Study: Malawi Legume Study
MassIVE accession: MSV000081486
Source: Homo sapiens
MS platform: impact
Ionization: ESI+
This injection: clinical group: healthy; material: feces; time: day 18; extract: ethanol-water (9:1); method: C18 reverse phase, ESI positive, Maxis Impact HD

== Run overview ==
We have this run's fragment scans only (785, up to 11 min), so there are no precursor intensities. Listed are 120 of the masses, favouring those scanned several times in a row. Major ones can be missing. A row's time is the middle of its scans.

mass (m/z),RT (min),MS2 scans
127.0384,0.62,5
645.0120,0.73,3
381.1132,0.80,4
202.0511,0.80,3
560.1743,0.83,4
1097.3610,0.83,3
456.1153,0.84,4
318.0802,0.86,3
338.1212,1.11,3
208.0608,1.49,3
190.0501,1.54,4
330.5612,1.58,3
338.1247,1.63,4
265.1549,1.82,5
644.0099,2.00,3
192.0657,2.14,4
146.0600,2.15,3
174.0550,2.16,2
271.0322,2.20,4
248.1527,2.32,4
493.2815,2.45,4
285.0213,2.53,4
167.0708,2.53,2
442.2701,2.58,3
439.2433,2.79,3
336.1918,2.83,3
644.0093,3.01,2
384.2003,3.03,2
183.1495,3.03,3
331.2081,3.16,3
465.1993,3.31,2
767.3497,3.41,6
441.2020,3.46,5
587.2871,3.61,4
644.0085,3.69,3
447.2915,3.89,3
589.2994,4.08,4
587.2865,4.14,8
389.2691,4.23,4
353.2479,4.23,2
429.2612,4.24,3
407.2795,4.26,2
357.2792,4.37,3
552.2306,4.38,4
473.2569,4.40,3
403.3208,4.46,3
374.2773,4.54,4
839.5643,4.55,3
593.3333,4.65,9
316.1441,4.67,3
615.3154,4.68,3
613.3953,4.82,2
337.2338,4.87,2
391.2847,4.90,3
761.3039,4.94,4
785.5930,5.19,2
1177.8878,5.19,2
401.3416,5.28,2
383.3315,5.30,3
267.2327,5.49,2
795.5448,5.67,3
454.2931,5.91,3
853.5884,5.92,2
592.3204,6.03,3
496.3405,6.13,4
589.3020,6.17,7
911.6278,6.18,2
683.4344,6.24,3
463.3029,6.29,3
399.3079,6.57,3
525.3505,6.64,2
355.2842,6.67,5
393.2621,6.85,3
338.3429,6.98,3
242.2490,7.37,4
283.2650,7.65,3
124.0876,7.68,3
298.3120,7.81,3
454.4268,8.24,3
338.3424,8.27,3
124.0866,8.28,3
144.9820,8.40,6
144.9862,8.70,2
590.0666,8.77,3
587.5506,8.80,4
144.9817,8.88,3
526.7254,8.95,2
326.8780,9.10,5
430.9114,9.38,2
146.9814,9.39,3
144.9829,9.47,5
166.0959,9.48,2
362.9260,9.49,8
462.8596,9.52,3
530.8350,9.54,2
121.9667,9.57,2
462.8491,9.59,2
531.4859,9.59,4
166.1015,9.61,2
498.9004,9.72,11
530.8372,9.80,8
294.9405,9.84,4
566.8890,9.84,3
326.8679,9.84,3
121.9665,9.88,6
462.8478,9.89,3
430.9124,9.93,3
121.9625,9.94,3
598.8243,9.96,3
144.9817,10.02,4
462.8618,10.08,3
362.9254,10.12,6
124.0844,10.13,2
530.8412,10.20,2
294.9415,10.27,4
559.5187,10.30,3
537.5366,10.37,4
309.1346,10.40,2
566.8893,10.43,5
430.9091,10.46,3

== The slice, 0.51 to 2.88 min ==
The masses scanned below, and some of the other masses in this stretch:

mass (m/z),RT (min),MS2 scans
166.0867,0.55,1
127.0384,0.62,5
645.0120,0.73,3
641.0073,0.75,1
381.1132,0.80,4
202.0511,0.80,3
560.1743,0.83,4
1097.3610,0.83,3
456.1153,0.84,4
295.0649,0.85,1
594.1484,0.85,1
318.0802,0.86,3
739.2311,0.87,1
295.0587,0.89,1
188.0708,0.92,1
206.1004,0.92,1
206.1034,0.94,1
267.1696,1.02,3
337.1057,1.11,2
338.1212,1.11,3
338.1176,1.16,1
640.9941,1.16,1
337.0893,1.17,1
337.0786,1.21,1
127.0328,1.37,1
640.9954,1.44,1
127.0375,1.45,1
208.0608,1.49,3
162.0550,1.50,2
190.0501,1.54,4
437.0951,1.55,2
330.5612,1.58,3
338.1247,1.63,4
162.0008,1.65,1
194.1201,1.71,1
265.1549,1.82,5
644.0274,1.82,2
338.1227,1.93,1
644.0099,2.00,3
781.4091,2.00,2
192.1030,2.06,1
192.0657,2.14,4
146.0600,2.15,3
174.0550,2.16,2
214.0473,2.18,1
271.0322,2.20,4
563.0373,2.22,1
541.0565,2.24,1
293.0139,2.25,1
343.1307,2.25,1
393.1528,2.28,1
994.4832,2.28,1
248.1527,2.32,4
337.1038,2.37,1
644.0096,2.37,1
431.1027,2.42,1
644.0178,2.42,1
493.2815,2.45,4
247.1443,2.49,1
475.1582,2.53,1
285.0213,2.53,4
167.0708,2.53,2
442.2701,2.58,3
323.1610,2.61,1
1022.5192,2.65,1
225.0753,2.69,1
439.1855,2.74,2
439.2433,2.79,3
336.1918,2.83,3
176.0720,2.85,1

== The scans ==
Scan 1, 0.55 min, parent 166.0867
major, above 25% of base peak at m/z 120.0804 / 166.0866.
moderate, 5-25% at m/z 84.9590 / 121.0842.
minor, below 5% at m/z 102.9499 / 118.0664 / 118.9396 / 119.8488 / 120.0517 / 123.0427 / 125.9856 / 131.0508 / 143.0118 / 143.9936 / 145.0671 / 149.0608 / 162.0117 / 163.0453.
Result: [M+H]+ of C9H11NO2, probably Phenylalanine, NC(Cc1ccccc1)C(=O)O. This scan alone may not settle the call. (p = 0.84).
Possible structures for C9H11NO2 [M+H]+ (probability):
  Phenylalanine, NC(Cc1ccccc1)C(=O)O: 0.84
  something else: 0.16
Annotated peaks:
  120.0804 C8H10N+ phenylalanine immonium
  149.0608 C9H9O2+ (loss of NH3)
  166.0866 C9H12NO2+ (precursor)

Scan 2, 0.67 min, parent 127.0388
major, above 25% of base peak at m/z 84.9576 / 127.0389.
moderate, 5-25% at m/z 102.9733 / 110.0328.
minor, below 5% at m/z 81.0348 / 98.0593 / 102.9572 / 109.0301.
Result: Ion formula probably C6H7O3+.

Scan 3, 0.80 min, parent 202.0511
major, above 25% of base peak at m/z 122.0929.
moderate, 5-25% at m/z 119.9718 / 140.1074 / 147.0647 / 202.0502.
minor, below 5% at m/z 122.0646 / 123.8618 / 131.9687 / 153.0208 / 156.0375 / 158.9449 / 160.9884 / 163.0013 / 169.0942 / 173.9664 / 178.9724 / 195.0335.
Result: [M+Na]+ of C6H13NO3S, probably Cyclamate, O=S(=O)(O)NC1CCCCC1. This scan alone may not settle the call. (p = 0.86).
Possible structures for C6H13NO3S [M+Na]+ (probability):
  Cyclamate, O=S(=O)(O)NC1CCCCC1: 0.86
  something else: 0.14
Annotated peaks:
  122.0646 C4H12NOS+ (loss of C2HNaO2)
  122.0929 C6H13NNa+ (loss of SO3)
  202.0502 C6H13NNaO3S+ (precursor)

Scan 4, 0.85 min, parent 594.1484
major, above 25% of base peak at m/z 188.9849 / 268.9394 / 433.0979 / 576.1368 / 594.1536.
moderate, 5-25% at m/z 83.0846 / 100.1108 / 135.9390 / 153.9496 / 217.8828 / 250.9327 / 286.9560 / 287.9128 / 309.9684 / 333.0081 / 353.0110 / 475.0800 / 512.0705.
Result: Mass differences fit H2O to 576.1368. Small ions: 83.0846 C6H11+. Ranked ion formulas (unconfirmed): C29H34Cl2NO6S+, score 0.09. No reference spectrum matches.

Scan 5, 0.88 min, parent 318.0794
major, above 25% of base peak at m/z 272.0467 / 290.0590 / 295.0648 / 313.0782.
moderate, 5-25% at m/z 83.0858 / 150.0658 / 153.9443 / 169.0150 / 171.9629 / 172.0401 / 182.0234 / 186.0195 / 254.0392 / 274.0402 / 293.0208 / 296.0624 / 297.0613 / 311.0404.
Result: Small ions: 83.0858 C6H11+. No formula scored well. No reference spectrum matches.

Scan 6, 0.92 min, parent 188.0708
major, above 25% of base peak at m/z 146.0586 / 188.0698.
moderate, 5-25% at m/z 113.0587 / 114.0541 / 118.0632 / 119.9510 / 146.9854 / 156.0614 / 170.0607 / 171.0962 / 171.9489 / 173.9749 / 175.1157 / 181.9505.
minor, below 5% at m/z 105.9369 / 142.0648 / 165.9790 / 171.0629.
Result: Composition C11H10NO2+; not identified further.

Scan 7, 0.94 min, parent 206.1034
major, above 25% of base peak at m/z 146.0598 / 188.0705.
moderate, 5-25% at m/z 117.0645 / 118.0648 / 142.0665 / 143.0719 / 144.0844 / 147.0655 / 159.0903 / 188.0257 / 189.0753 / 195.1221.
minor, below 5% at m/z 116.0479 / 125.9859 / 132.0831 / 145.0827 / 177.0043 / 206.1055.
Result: No formula scored well. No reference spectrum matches.

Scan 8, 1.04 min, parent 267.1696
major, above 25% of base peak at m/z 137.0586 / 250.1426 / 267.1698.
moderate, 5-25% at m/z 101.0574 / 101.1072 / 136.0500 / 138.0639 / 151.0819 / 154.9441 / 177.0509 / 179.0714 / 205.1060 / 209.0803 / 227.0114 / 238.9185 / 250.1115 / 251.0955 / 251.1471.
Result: Composition C14H23N2O3+; not identified further. This scan alone may not settle the call.

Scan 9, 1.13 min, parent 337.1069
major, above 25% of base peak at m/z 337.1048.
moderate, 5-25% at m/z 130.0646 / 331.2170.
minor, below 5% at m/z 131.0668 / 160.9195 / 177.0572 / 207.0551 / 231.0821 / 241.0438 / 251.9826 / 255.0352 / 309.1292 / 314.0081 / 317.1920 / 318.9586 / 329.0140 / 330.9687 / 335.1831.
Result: Ion formula probably C18H18NaO5+. This ion alone may not settle the call.

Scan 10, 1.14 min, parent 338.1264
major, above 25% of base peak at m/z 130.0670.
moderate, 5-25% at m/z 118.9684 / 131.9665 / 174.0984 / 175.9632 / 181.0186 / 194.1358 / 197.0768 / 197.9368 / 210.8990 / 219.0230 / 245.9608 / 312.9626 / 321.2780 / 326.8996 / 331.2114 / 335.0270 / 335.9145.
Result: Ion formula probably C16H20NO7+. This scan alone may not settle the call.

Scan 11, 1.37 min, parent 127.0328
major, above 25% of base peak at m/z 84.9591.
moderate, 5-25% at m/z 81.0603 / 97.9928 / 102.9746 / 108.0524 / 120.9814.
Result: Likely inorganic or metal-containing ion. (p = 0.80)

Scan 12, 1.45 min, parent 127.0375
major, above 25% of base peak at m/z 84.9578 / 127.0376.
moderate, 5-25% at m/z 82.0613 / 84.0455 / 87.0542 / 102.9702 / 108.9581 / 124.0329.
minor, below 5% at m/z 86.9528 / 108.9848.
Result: No formula scored well. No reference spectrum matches.

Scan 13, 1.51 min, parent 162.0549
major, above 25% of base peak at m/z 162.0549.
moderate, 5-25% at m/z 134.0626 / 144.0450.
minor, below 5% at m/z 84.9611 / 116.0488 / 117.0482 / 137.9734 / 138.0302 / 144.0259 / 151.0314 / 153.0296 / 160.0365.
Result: Composition C9H8NO2+; not identified further. Possibly formed in the source.

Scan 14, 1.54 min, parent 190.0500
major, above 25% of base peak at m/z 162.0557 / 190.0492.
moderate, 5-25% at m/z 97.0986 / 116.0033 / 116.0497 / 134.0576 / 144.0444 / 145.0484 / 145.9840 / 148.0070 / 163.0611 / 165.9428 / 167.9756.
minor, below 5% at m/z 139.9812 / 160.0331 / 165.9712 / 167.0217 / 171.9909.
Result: C10H8NO3+; most likely C10H7NO3 as [M+H]+. No structure assigned. This scan alone may not settle the call. (p = 0.93).
Possible structures for C10H7NO3 [M+H]+ (probability):
  Kynurenic acid, O=C(O)c1cc(=O)c2ccccc2[nH]1: 0.45
  8-hydroxy-2-quinolinecarboxylic acid, O=C(O)c1ccc2cccc(O)c2n1: 0.06
  something else: 0.49
Annotated peaks:
  116.0497 C8H6N+ (loss of C2H2O3)
  144.0444 C9H6NO+ (loss of CH2O2)
  162.0557 C9H8NO2+ (loss of CO)
  190.0492 C10H8NO3+ (precursor)

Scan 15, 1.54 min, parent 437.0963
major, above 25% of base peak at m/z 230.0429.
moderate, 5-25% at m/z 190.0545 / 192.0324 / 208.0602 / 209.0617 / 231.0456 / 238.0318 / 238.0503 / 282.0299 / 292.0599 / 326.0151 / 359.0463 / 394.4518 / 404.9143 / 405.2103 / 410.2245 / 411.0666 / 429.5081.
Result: Ion formula probably C20H18N2NaO8+. This scan alone may not settle the call. (p = 0.85).
Annotated peaks:
  208.0602 C10H10NO4+
  230.0429 C10H9NNaO4+
  238.0318 C8H9NNaO6+
  238.0503 C14H8NO3+
  359.0463 C14H12N2NaO8+ (loss of C6H6)

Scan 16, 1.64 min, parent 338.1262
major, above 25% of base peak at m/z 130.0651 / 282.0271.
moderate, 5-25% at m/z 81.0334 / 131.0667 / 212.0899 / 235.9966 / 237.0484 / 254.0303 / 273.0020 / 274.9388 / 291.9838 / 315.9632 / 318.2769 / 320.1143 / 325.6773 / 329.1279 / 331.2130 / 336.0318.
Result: C16H20NO7+; most likely C16H19NO7 as [M+H]+. No structure assigned. This scan alone may not settle the call. (p = 0.73).
Possible structures for C16H19NO7 [M+H]+ (probability):
  1-DL-(Indole-3-acetyl)-myo-inositol, O=C(Cc1c[nH]c2ccccc12)OC1C(O)C(O)C(O)C(O)C1O: 0.19
  Iaa-glucose, O=C(Cc1c[nH]c2ccccc12)OC1OC(CO)C(O)C(O)C1O: 0.11
  something else: 0.70
Annotated peaks:
  81.0334 C5H5O+
  130.0651 C9H8N+
  254.0303 C10H8NO7+ (loss of C6H12)
  320.1143 C16H18NO6+ (loss of H2O)

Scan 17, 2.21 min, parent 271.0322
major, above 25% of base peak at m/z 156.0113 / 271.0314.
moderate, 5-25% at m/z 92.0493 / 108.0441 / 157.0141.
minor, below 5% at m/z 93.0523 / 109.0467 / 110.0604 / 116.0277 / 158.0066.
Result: Putatively sulfamethizole (C9H10N4O2S2, [M+H]+): Cc1nnc(NS(=O)(=O)c2ccc(N)cc2)s1.
Annotated peaks:
  92.0493 C6H6N+ from *c1ccc(N)cc1
  108.0441 C6H6NO+
  116.0277 C3H6N3S+
  156.0113 C6H6NO2S+ from *S(=O)(=O)c1ccc(N)cc1
  271.0314 C9H11N4O2S2+ (precursor)

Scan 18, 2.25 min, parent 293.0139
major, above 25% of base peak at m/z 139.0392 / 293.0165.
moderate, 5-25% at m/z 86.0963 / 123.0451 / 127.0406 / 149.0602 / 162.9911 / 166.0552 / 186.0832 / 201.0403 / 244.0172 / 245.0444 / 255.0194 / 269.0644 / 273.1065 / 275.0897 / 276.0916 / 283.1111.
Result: Appears at about the same time as scan 17, and the two masses fit one molecule, C9H10N4O2S2, as [M+H]+ there and [M+Na]+ here. [M+Na]+ of C9H10N4O2S2; probably sulfamethizole, Cc1nnc(NS(=O)(=O)c2ccc(N)cc2)s1 or a near isomer. (p = 0.76). Class: Benzene and substituted derivatives. This scan alone may not settle the call.
Possible structures for C9H10N4O2S2 [M+Na]+ (probability):
  sulfamethizole, Cc1nnc(NS(=O)(=O)c2ccc(N)cc2)s1: 0.24
  something else: 0.76
Annotated peaks:
  123.0451 C7H7O2+
  244.0172 C9H7N3NaO2S+ (loss of H3NS)
  293.0165 C9H10N4NaO2S2+ (precursor)

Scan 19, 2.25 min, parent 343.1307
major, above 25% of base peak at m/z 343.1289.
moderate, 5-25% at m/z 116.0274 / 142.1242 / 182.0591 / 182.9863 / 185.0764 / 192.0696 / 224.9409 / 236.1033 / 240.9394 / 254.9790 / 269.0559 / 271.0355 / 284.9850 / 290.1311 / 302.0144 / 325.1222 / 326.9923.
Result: Ion formula probably C18H19N2O5+. This scan alone may not settle the call.

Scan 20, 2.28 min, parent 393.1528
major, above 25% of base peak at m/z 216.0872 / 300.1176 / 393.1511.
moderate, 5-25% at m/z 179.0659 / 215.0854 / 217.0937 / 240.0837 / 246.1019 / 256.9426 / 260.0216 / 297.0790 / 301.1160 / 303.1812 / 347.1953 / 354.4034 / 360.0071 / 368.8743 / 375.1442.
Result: Ion formula probably C16H21N6O6+. This scan alone may not settle the call. (p = 0.72).
Possible structures for C16H20N6O6 [M+H]+ (probability):
  COC(=O)NC(C(=O)OC)C(O)Cc1c(C)nc2n(C)c3nc[nH]c3c(=O)n12: 0.25
  something else: 0.75
Annotated peaks:
  179.0659 C5H11N2O5+
  217.0937 C7H13N4O4+
  301.1160 C11H17N4O6+ (loss of C5H4N2)
  375.1442 C16H19N6O5+ (loss of H2O)
  393.1511 C16H21N6O6+ (precursor)

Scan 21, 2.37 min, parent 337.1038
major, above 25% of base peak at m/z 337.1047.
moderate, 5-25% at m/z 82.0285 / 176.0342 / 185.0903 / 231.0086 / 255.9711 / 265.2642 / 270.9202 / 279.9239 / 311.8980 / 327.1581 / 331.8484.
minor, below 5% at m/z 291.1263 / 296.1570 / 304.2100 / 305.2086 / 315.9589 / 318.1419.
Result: Ion formula probably C18H18NaO5+. This ion alone may not settle the call.

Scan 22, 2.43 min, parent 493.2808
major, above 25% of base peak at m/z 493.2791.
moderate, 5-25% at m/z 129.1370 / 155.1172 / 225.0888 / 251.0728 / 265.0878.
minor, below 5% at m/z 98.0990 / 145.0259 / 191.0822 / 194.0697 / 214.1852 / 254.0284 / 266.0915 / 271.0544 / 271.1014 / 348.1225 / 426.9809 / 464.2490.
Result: [M+H]+ of C28H36N4O4; a weak lead is O=C1C2c3cc(ccc3OC2c2ccc(O)cc2)C2CC(O)=NCCCN1CCCCNCCCN2 or something close to it. This scan alone may not settle the call. (p = 0.51).
Possible structures for C28H36N4O4 [M+H]+ (probability):
  O=C1C2c3cc(ccc3OC2c2ccc(O)cc2)C2CC(O)=NCCCN1CCCCNCCCN2: 0.34
  O=C1CC2NCCCNCCCCN(CCCN1)C(=O)C1c3c(cccc32)OC1c1ccc(O)cc1: 0.10
  O=C1CC2NCCCNCCCCN(CCCN1)C(=O)C=Cc1ccc(O)c(c1)Oc1ccc2cc1: 0.05
  something else: 0.51
Annotated peaks:
  155.1172 C8H15N2O+
  191.0822 C10H11N2O2+
  225.0888 C10H13N2O4+
  265.0878 C17H13O3+
  348.1225 C21H18NO4+
  493.2791 C28H37N4O4+ (precursor)

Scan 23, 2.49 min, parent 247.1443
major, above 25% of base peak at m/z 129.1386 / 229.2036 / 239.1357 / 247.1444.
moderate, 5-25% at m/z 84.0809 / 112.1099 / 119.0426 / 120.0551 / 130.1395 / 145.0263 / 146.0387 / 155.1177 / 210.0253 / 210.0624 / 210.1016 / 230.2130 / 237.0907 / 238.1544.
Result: Ion formula probably C14H19N2O2+. This scan alone may not settle the call.

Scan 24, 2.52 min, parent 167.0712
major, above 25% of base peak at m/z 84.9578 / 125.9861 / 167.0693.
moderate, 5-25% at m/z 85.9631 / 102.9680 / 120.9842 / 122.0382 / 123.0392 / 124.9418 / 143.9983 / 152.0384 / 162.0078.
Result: Ion formula probably C9H11O3+. This scan alone may not settle the call. Much of the strong signal is not assigned to this ion.

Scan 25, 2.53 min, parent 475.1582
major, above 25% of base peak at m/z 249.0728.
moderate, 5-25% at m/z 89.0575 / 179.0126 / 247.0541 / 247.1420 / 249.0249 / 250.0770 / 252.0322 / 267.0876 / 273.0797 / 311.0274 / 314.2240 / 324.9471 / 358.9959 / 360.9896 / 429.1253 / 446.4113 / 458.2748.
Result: Composition C22H28NaO10+; not identified further. This scan alone may not settle the call. (p = 0.91).
Annotated peaks:
  249.0249 C8H9O9+
  249.0728 C11H14NaO5+
  267.0876 C13H15O6+
  273.0797 C8H17O10+

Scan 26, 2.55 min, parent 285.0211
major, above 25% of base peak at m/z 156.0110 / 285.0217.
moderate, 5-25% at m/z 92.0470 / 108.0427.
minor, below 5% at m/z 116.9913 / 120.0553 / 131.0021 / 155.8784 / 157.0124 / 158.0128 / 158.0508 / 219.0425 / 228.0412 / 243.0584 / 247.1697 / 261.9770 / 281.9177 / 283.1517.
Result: Tentatively Sulfachloropyridazine, Nc1ccc(S(=O)(=O)Nc2ccc(Cl)nn2)cc1 (C10H9ClN4O2S, [M+H]+). (p = 0.62).
Possible structures for C10H9ClN4O2S [M+H]+ (probability):
  Sulfachloropyridazine, Nc1ccc(S(=O)(=O)Nc2ccc(Cl)nn2)cc1: 0.62
  something else: 0.38
Annotated peaks:
  156.0110 C6H6NO2S+
  285.0217 C10H10ClN4O2S+ (precursor)

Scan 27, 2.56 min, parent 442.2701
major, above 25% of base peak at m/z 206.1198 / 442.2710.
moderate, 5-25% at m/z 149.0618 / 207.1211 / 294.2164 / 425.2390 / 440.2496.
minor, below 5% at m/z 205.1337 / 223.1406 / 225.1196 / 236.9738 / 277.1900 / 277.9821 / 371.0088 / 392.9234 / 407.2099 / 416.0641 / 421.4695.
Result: Ion formula probably C25H36N3O4+.

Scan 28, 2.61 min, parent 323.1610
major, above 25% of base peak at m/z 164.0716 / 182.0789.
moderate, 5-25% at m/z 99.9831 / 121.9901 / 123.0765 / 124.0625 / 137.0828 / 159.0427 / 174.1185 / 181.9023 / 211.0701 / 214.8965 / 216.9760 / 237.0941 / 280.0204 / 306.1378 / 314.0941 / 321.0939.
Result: Ion formula probably C16H23N2O5+. Much of the strong signal is not assigned to this ion.

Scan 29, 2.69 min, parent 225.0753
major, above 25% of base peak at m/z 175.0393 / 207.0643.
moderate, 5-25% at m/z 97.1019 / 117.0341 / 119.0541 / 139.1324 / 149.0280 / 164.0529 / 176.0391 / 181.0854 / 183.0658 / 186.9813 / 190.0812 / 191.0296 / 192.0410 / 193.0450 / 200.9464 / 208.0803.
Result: [M+H]+ of C11H12O5; a weak lead is Sinapic acid, COc1cc(C=CC(=O)O)cc(OC)c1O or something close to it. (p = 0.56).
Possible structures for C11H12O5 [M+H]+ (probability):
  Sinapic acid, COc1cc(C=CC(=O)O)cc(OC)c1O: 0.26
  3-(3-hydroxy-4,5-dimethoxyphenyl)prop-2-enoic acid, COc1cc(C=CC(=O)O)cc(O)c1OC: 0.06
  something else: 0.68
Annotated peaks:
  117.0341 C8H5O+
  175.0393 C10H7O3+
  181.0854 C10H13O3+ (loss of CO2)
  183.0658 C9H11O4+ (loss of C2H2O)
  207.0643 C11H11O4+ (loss of H2O)

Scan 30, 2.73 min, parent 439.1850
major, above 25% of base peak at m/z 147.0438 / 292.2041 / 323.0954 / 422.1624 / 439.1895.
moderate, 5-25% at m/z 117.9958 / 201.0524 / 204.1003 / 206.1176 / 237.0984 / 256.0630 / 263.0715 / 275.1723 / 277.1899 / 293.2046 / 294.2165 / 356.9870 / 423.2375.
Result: Ion formula probably C24H27N2O6+. This scan alone may not settle the call. (p = 0.71).
Annotated peaks:
  147.0438 C9H7O2+
  206.1176 C12H16NO2+
  263.0715 C17H11O3+
  292.2041 C21H26N+
  422.1624 C24H24NO6+ (loss of NH3)
  439.1895 C24H27N2O6+ (precursor)

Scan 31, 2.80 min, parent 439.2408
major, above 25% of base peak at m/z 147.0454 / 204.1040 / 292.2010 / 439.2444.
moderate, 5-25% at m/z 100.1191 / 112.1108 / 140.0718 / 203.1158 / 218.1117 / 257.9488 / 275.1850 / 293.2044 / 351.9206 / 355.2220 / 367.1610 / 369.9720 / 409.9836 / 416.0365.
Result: Small ions: 140.0718 C7H10NO2+, 112.1108 C7H14N+. No formula scored well. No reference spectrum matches.

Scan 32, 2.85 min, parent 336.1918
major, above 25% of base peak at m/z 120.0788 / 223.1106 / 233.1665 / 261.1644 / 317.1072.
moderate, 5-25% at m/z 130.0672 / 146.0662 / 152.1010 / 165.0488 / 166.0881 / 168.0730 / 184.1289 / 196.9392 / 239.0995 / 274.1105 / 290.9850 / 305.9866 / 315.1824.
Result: Ion formula probably C17H26N3O4+. Much of the strong signal is not assigned to this ion.

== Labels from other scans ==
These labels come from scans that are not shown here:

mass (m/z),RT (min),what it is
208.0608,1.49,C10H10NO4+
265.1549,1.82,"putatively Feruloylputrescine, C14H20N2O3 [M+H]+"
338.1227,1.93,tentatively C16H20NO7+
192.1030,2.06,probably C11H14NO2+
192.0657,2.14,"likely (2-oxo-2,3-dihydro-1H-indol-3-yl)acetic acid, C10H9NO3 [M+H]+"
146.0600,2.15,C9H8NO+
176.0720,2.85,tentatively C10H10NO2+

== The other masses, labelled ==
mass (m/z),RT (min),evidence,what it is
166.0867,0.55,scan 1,"likely Phenylalanine, C9H11NO2 [M+H]+"
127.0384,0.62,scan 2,tentatively C6H7O3+
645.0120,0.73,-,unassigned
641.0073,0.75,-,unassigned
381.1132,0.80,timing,probably [2M+Na]+ of the molecule that gives 202.0511 (likely Cyclamate)
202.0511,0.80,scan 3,"likely Cyclamate, C6H13NO3S [M+Na]+"
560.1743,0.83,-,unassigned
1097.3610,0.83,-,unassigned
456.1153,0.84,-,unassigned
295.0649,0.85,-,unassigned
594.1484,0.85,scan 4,unassigned
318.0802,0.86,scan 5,unassigned
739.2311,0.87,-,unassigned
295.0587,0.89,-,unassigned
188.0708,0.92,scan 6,probably C11H10NO2+
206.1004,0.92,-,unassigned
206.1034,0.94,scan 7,unassigned
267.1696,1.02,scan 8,probably C14H23N2O3+
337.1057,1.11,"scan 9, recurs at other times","tentatively C18H18NaO5+ (perhaps background, or a peak's tail)"
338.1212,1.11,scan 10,tentatively C16H20NO7+
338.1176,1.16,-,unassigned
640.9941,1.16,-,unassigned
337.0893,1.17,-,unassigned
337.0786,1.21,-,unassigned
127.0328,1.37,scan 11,probably an inorganic or metal-containing ion
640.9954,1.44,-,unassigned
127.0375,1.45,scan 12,unassigned
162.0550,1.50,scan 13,probably C9H8NO2+
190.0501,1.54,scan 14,probably C10H7NO3 [M+H]+
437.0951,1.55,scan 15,tentatively C20H18N2NaO8+
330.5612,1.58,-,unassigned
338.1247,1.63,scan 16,probably C16H19NO7 [M+H]+
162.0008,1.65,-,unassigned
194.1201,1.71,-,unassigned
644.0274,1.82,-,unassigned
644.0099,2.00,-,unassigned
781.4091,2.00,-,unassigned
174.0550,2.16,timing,"probably [M+H-H2O]+ of the molecule that gives 192.0657 (likely (2-oxo-2,3-dihydro-1H-indol-3-yl)acetic acid)"
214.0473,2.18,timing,"probably [M+Na]+ of the molecule that gives 192.0657 (likely (2-oxo-2,3-dihydro-1H-indol-3-yl)acetic acid)"
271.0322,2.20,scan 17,"putatively sulfamethizole, C9H10N4O2S2 [M+H]+, often an added standard"
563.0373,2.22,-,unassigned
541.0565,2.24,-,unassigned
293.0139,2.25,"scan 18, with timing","probably [M+Na]+ of the molecule that gives 271.0322 (putatively sulfamethizole), often an added standard"
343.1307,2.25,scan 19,tentatively C18H19N2O5+
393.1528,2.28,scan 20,tentatively C16H21N6O6+
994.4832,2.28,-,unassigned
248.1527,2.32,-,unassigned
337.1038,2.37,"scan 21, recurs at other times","tentatively C18H18NaO5+ (perhaps background, or a peak's tail)"
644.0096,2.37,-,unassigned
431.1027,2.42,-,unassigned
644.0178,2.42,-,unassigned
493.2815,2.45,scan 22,"tentatively O=C1C2c3cc(ccc3OC2c2ccc(O)cc2)C2CC(O)=NCCCN1CCCCNCCCN2 or an isomer, C28H36N4O4 [M+H]+"
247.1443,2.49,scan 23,tentatively C14H19N2O2+
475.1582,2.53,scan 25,probably C22H28NaO10+
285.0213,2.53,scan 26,"tentatively Sulfachloropyridazine, C10H9ClN4O2S [M+H]+, often an added standard"
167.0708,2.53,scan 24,tentatively C9H11O3+ (the spectrum may be mixed)
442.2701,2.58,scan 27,tentatively C25H36N3O4+
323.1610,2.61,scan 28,tentatively C16H23N2O5+ (the spectrum may be mixed)
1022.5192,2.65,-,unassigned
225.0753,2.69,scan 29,"tentatively Sinapic acid or an isomer, C11H12O5 [M+H]+"
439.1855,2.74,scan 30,tentatively C24H27N2O6+
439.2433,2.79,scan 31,unassigned
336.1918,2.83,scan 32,tentatively C17H26N3O4+ (the spectrum may be mixed)

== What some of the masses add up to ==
- At 0.80 min, 2 masses probably come from one molecule, likely Cyclamate (C6H13NO3S): 202.0511 [M+Na]+ and 381.1132 [2M+Na]+.
- At 2.14 min, 3 masses probably come from one molecule, likely (2-oxo-2,3-dihydro-1H-indol-3-yl)acetic acid (C10H9NO3): 192.0657 [M+H]+, 214.0473 [M+Na]+ and 174.0550 [M+H-H2O]+.
- At 2.20 min, 2 masses probably come from one molecule, putatively sulfamethizole (C9H10N4O2S2), often an added standard: 271.0322 [M+H]+ and 293.0139 [M+Na]+.